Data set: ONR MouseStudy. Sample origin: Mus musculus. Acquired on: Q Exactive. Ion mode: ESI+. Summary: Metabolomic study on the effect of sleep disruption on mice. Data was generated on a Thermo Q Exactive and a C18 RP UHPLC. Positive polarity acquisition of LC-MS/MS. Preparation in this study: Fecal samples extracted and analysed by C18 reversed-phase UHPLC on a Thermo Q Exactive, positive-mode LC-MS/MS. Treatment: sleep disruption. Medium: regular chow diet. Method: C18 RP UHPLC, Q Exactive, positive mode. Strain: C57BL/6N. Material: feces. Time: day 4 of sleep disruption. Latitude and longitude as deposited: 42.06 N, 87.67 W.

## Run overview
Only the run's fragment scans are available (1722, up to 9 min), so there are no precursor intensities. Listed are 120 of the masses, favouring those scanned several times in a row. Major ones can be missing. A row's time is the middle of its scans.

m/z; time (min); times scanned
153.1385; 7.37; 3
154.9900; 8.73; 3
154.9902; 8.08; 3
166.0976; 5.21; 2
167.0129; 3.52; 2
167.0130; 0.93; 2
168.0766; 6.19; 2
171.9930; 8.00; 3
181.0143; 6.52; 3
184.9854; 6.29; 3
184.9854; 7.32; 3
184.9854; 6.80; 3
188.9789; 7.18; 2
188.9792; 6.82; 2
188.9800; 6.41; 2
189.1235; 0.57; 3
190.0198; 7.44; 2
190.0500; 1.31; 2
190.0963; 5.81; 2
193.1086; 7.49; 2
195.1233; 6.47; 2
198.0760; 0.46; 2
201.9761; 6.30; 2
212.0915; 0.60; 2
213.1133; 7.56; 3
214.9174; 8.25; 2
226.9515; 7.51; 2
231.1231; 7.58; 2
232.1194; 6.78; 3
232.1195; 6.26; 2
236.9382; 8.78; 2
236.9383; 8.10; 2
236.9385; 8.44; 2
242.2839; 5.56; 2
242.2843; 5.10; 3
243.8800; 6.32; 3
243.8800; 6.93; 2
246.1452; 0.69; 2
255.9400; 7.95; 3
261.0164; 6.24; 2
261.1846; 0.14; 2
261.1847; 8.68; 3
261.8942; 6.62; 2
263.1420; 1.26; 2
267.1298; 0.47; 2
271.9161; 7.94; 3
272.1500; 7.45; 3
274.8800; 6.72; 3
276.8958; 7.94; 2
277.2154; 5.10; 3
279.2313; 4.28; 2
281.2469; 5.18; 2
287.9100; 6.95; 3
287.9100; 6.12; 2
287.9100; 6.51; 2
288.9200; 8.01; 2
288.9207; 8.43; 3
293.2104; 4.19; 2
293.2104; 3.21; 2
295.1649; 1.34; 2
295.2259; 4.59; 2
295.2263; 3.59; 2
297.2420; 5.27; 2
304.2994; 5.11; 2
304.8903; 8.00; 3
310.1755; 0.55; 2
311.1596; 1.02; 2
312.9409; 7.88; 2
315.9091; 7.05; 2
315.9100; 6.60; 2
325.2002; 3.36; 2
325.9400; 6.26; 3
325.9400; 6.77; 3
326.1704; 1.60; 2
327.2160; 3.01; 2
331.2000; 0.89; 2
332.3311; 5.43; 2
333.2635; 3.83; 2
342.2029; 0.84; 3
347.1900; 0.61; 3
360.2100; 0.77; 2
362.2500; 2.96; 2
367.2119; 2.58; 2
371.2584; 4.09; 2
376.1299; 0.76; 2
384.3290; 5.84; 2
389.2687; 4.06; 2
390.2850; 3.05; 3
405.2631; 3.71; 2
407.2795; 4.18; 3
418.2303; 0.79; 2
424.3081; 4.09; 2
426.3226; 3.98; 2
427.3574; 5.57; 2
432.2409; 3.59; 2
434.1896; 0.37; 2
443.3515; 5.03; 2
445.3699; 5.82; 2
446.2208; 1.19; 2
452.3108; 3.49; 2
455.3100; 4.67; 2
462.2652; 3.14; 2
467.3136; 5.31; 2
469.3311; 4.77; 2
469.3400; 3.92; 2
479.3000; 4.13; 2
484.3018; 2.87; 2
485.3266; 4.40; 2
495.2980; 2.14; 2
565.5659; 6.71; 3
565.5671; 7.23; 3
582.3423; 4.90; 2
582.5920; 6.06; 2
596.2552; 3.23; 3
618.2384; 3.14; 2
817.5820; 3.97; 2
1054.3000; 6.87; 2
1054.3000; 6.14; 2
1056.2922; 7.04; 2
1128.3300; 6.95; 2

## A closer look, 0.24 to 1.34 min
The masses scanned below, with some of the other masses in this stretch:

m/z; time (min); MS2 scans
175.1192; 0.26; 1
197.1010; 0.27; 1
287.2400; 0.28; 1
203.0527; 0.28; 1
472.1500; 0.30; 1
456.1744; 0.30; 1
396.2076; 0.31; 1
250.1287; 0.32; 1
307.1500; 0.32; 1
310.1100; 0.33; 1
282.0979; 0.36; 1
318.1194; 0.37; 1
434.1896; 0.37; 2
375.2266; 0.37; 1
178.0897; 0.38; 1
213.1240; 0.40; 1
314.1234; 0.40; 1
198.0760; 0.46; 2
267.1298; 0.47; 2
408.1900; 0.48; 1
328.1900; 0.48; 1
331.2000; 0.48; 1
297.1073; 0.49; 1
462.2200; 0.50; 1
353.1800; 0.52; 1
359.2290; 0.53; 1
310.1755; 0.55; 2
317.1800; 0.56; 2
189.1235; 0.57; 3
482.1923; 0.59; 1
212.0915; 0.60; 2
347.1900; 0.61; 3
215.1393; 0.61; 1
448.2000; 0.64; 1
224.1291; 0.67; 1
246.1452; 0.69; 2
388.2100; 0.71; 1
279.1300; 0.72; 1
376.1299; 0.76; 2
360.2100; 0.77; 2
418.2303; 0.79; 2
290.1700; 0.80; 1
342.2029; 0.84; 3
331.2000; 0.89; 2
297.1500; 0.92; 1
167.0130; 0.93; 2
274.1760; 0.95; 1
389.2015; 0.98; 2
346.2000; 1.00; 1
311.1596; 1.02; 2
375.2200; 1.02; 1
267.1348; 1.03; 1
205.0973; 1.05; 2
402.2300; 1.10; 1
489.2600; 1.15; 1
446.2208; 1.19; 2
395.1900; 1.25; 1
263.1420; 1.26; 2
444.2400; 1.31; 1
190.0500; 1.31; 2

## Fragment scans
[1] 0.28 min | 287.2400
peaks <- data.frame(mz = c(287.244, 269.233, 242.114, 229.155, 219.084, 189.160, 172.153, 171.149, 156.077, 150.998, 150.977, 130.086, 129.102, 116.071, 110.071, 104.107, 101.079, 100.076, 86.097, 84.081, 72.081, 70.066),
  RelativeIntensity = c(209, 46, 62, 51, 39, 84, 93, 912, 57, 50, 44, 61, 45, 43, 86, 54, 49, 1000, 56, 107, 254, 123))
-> Fragments with one fitting formula: 104.107 C5H14NO+, 86.097 C5H12N+, 84.081 C5H10N+, 72.081 C4H10N+, 70.066 C4H8N+. Formula: undetermined. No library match.

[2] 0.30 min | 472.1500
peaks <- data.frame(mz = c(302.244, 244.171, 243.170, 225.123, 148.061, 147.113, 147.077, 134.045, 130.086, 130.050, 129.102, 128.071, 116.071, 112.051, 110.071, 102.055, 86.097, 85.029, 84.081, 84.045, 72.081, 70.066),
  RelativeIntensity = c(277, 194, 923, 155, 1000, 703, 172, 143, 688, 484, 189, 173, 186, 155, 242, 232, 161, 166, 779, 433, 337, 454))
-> Fragments with one fitting formula: 130.050 C5H8NO3+, 84.081 C5H10N+, 84.045 C4H6NO+, 72.081 C4H10N+, 70.066 C4H8N+. Often a marker: 84.081 (lysine or pipecolate immonium), 84.045 (glutamate or glutamine fragment), 70.066 (proline immonium); isomers are possible. Formula: undetermined. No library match.

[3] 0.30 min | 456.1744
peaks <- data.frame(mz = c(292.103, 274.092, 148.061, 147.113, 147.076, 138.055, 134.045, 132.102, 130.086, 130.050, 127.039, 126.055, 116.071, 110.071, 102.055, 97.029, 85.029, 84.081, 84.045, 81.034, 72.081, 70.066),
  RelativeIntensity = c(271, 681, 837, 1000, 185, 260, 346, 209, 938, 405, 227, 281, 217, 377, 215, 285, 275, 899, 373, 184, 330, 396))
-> Fragments with one fitting formula: 130.050 C5H8NO3+, 84.081 C5H10N+, 84.045 C4H6NO+, 72.081 C4H10N+, 70.066 C4H8N+. Often a marker: 84.081 (lysine or pipecolate immonium), 84.045 (glutamate or glutamine fragment), 70.066 (proline immonium); isomers are possible. Formula: undetermined. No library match.

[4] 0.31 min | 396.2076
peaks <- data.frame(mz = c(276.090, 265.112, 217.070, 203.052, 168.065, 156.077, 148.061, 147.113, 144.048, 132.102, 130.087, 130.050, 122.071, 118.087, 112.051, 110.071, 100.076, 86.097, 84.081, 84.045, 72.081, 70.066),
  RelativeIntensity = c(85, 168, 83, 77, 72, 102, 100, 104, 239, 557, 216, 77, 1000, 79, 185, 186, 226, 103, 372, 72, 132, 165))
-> Fragments with one fitting formula: 118.087 C5H12NO2+, 86.097 C5H12N+, 84.081 C5H10N+, 72.081 C4H10N+, 70.066 C4H8N+. Often a marker: 84.081 (lysine or pipecolate immonium), 70.066 (proline immonium); isomers are possible. Formula: undetermined. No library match.

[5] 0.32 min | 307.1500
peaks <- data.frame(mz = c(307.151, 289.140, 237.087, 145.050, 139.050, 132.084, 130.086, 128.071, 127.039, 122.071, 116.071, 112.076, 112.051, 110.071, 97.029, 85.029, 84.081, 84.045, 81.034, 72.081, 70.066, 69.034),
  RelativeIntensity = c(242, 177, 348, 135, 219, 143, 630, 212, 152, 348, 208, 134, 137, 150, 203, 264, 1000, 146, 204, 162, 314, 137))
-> Neutral losses: H2O to 289.140. Ion C12H23N2O7+, likely [M+H]+ of C12H22N2O7; structure open. This scan alone may not settle the call. Confidence 0.87.

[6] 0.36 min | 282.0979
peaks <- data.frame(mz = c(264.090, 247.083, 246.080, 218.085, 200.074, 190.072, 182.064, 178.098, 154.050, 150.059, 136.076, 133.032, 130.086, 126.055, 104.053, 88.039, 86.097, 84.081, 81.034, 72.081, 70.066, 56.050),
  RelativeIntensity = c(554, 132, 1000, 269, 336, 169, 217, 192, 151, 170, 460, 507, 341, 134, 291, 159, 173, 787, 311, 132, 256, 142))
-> Assigned ions: 264.090 C10H18NO5S+, 246.080 C10H16NO4S+, 136.076 C8H10NO+, 133.032 C5H9O2S+, 130.086 C6H12NO2+, 84.081 C5H10N+. Ion C10H20NO6S+, likely [M+H]+ of C10H19NO6S; structure open. Confidence 0.83.
Chance of each structure for C10H19NO6S [M+H]+:
CSCCC(NCC(=O)C(O)C(O)CO)C(=O)O (12%)
none of these (88%)

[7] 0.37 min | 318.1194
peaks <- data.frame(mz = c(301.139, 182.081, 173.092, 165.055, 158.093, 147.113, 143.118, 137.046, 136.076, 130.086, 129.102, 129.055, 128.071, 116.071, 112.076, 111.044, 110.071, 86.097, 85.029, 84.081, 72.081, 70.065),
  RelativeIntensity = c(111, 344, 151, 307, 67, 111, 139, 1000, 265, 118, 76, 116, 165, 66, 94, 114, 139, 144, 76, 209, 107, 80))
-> Fragments with one fitting formula: 86.097 C5H12N+, 85.029 C4H5O2+, 84.081 C5H10N+, 72.081 C4H10N+, 70.065 C4H8N+. Often a marker: 84.081 (lysine or pipecolate immonium); isomers are possible. Formula: undetermined. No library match.

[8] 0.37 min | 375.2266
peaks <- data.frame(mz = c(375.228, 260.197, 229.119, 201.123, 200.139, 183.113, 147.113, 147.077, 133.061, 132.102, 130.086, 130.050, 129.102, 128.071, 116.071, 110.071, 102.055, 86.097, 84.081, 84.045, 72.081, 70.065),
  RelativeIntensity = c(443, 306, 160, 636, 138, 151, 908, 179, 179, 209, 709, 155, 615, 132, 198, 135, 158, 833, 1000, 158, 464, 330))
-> Assigned ions: 201.123 C9H17N2O3+, 147.113 C6H15N2O2+, 130.086 C6H12NO2+, 129.102 C6H13N2O+, 86.097 C5H12N+, 84.081 C5H10N+. Ion C16H31N4O6+, likely [M+H]+ of C16H30N4O6; structure open. Confidence 0.89. Class: Polypeptides.
Chance of each structure for C16H30N4O6 [M+H]+:
aspartylleucyllysine, CC(C)CC(NC(=O)C(N)CC(=O)O)C(=O)NC(CCCCN)C(=O)O (27%)
aspartylisoleucyllysine, CCC(C)C(NC(=O)C(N)CC(=O)O)C(=O)NC(CCCCN)C(=O)O (6%)
leucylaspartyllysine, CC(C)CC(N)C(=O)NC(CC(=O)O)C(=O)NC(CCCCN)C(=O)O (4%)
none of these (63%)

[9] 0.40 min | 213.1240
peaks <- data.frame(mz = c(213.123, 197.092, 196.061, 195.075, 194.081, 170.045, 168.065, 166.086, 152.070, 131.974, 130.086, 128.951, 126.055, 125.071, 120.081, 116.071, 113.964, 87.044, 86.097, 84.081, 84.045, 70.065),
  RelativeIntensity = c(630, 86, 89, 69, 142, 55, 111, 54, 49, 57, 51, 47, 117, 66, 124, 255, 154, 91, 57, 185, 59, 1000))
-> Neutral losses: C2H7N to 168.065, C5H7NO3 to 84.081. Ion C10H17N2O3+, likely [M+H]+ of C10H16N2O3; structure open. This scan alone may not settle the call. Confidence 0.74.

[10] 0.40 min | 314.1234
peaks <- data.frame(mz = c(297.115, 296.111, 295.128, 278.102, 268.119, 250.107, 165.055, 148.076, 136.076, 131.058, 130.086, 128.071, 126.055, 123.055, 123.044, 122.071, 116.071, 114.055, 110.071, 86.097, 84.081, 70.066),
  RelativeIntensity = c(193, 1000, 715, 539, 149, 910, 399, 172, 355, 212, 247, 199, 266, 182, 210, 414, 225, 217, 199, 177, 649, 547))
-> Neutral losses: 2 H2O to 278.102, CH2O2 to 268.119, CH2O2 + H2O to 250.107. Ion formula probably C12H21NNaO7+. Another ion of the same compound would help confirm this. Confidence 0.55.

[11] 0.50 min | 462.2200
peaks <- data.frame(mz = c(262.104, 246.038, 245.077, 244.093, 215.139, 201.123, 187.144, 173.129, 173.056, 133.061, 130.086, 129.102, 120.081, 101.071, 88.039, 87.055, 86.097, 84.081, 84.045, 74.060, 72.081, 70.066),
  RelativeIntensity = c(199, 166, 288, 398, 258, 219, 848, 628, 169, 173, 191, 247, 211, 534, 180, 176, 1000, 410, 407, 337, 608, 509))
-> Assigned product ions: 187.144 C9H19N2O2+, 173.129 C8H17N2O2+, 101.071 C4H9N2O+, 86.097 C5H12N+, 72.081 C4H10N+, 70.066 C4H8N+. Ion formula probably C18H32N5O9+. Confidence 0.72.

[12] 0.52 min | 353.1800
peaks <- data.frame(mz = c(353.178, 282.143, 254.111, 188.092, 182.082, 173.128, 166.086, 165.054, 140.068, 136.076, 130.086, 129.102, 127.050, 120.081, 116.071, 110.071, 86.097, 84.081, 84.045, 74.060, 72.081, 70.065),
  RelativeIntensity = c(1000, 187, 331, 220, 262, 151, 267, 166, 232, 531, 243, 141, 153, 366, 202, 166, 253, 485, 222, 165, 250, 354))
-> Fragments with one fitting formula: 120.081 C8H10N+, 86.097 C5H12N+, 84.081 C5H10N+, 72.081 C4H10N+, 70.065 C4H8N+. Often a marker: 120.081 (phenylalanine immonium), 86.097 (leucine or isoleucine immonium), 84.081 (lysine or pipecolate immonium); isomers are possible. Ranked ion formulas (unconfirmed): C16H25N4O5+, score 0.18. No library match.

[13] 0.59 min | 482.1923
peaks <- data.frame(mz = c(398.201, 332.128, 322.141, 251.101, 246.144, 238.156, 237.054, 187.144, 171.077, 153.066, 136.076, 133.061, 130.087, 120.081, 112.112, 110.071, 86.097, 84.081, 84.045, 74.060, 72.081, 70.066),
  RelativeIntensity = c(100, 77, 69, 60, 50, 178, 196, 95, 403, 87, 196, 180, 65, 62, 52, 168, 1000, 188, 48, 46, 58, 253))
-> Fragments with one fitting formula: 120.081 C8H10N+, 86.097 C5H12N+, 84.081 C5H10N+, 72.081 C4H10N+, 70.066 C4H8N+. Often a marker: 86.097 (leucine or isoleucine immonium), 84.081 (lysine or pipecolate immonium), 70.066 (proline immonium); isomers are possible. Formula: undetermined. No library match.

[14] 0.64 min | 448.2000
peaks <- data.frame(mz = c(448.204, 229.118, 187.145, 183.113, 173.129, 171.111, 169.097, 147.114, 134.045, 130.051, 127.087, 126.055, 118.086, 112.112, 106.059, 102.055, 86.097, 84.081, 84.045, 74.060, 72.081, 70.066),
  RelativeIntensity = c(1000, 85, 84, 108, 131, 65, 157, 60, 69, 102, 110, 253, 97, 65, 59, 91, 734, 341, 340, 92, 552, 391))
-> Fragments with one fitting formula: 86.097 C5H12N+, 84.081 C5H10N+, 84.045 C4H6NO+, 72.081 C4H10N+, 70.066 C4H8N+. Often a marker: 86.097 (leucine or isoleucine immonium), 84.081 (lysine or pipecolate immonium), 84.045 (glutamate or glutamine fragment); isomers are possible. Formula: undetermined. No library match.

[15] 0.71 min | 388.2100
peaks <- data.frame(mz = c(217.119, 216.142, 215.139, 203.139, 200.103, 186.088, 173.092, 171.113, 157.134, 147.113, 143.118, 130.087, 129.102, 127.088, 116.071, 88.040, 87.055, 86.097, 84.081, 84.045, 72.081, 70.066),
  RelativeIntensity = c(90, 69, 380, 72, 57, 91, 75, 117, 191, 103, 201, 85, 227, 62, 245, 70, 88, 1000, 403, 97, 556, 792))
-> Fragments with one fitting formula: 116.071 C5H10NO2+, 86.097 C5H12N+, 84.081 C5H10N+, 72.081 C4H10N+, 70.066 C4H8N+. Often a marker: 86.097 (leucine or isoleucine immonium), 84.081 (lysine or pipecolate immonium), 70.066 (proline immonium); isomers are possible. Formula: undetermined. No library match.

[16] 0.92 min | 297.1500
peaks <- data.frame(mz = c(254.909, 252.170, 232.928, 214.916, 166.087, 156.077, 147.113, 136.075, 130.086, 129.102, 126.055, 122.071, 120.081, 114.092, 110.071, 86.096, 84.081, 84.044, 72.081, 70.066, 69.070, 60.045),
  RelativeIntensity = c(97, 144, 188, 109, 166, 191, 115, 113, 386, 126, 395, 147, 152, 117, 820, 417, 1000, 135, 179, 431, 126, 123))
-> Fragments with one fitting formula: 120.081 C8H10N+, 86.096 C5H12N+, 84.081 C5H10N+, 72.081 C4H10N+, 70.066 C4H8N+. Often a marker: 120.081 (phenylalanine immonium), 86.096 (leucine or isoleucine immonium), 84.081 (lysine or pipecolate immonium); isomers are possible. Formula: undetermined. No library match.

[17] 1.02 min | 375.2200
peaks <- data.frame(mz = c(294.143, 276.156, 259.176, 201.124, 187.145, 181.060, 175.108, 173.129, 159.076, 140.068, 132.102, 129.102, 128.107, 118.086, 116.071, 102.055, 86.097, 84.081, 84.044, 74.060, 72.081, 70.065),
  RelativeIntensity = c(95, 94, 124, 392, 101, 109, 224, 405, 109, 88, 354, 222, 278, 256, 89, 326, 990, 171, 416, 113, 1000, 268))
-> Fragment formulas: 173.129 C8H17N2O2+, 86.097 C5H12N+, 84.044 C4H6NO+, 72.081 C4H10N+. Ion C16H31N4O6+, likely [M+H]+ of C16H30N4O6; structure open. Confidence 0.89.

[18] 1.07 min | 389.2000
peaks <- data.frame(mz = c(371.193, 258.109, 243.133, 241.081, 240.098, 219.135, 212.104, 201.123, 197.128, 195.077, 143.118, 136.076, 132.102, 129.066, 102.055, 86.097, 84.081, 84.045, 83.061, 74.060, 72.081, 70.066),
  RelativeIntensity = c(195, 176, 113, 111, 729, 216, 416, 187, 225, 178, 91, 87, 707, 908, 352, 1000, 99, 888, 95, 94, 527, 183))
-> Ion C16H29N4O7+, likely [M+H]+ of C16H28N4O7; structure open. This scan alone may not settle the call. Confidence 0.82.

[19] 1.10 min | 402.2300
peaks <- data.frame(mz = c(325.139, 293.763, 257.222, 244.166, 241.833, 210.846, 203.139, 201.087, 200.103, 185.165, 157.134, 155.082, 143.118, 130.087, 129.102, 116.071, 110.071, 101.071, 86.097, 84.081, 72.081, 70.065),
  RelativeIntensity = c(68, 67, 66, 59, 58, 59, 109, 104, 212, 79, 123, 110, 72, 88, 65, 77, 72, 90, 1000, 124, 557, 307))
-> Fragments with one fitting formula: 101.071 C4H9N2O+, 86.097 C5H12N+, 84.081 C5H10N+, 72.081 C4H10N+, 70.065 C4H8N+. Often a marker: 86.097 (leucine or isoleucine immonium), 70.065 (proline immonium); isomers are possible. Formula: undetermined. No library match.

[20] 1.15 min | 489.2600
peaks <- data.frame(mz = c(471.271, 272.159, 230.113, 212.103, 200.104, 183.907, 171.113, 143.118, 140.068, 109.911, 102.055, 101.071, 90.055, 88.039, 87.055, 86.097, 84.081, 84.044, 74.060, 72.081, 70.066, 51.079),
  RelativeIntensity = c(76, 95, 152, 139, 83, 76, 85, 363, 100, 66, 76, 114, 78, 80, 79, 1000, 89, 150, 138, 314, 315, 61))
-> Fragments with one fitting formula: 86.097 C5H12N+, 84.044 C4H6NO+, 74.060 C3H8NO+, 72.081 C4H10N+, 70.066 C4H8N+. Often a marker: 86.097 (leucine or isoleucine immonium), 84.044 (glutamate or glutamine fragment), 70.066 (proline immonium); isomers are possible. Formula: undetermined. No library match.

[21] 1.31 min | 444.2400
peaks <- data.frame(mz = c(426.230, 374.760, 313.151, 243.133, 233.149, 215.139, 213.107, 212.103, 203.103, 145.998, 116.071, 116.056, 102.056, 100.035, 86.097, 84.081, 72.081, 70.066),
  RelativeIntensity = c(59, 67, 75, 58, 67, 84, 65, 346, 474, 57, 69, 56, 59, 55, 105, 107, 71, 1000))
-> Fragments with one fitting formula: 116.071 C5H10NO2+, 86.097 C5H12N+, 84.081 C5H10N+, 72.081 C4H10N+, 70.066 C4H8N+. Often a marker: 70.066 (proline immonium); isomers are possible. Formula: undetermined. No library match.

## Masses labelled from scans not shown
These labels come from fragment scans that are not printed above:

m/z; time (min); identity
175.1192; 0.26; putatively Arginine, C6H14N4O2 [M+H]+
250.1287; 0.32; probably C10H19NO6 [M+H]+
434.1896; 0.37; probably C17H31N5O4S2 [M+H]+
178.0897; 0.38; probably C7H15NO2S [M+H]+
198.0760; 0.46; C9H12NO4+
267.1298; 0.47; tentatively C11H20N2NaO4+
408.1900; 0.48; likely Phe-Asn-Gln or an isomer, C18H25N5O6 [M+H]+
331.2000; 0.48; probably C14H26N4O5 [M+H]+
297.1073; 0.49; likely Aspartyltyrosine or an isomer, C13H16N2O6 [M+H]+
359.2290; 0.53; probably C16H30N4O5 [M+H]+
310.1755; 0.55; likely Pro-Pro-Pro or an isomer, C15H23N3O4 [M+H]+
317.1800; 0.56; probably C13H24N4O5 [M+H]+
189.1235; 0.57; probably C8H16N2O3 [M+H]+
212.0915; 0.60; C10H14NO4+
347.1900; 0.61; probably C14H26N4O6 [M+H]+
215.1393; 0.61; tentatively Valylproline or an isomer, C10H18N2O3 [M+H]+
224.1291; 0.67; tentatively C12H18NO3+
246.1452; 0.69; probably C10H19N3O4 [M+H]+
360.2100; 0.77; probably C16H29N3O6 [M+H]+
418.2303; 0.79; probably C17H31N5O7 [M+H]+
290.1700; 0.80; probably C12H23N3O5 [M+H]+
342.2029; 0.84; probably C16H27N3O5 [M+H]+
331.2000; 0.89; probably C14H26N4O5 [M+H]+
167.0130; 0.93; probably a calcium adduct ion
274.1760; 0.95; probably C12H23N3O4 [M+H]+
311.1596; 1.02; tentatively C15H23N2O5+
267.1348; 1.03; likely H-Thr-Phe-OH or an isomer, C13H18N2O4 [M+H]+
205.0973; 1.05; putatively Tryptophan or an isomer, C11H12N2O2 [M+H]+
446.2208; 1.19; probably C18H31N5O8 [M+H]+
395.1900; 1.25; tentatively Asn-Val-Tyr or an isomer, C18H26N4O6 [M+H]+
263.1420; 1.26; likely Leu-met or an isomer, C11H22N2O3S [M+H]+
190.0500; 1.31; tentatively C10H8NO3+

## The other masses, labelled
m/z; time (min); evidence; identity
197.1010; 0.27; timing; probably [M+Na]+ of the molecule that gives 175.1192 (putatively Arginine)
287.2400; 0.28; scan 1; unknown
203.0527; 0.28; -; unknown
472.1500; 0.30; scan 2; unknown
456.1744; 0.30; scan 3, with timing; probably [M+Na]+ of the molecule that gives 434.1896 (C17H31N5O4S2)
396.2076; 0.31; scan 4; unknown
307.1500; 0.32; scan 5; probably C12H22N2O7 [M+H]+
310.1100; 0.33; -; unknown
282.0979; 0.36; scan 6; probably C10H19NO6S [M+H]+
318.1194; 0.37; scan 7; unknown
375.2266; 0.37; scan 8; probably C16H30N4O6 [M+H]+
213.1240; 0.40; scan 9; probably C10H16N2O3 [M+H]+
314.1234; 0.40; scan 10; tentatively C12H21NNaO7+
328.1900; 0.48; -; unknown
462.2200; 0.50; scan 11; tentatively C18H32N5O9+
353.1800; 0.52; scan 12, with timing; probably [M+Na]+ of the molecule that gives 331.2000 (C14H26N4O5)
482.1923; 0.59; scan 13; unknown
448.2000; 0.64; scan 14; unknown
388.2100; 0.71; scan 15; unknown
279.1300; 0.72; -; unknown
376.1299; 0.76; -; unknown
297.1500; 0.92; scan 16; unknown
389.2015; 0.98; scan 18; probably C16H28N4O7 [M+H]+
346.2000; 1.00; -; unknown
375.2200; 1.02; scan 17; probably C16H30N4O6 [M+H]+
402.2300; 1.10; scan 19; unknown
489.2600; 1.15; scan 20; unknown
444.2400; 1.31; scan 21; unknown

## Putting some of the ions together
- At 0.26 min, 2 masses probably come from one molecule, putatively Arginine (C6H14N4O2): 175.1192 [M+H]+ and 197.1010 [M+Na]+.
- At 0.37 min, 2 masses probably come from one molecule, C17H31N5O4S2: 434.1896 [M+H]+ and 456.1744 [M+Na]+.
- At 0.48 min, 2 masses probably come from one molecule, C14H26N4O5: 331.2000 [M+H]+ and 353.1800 [M+Na]+.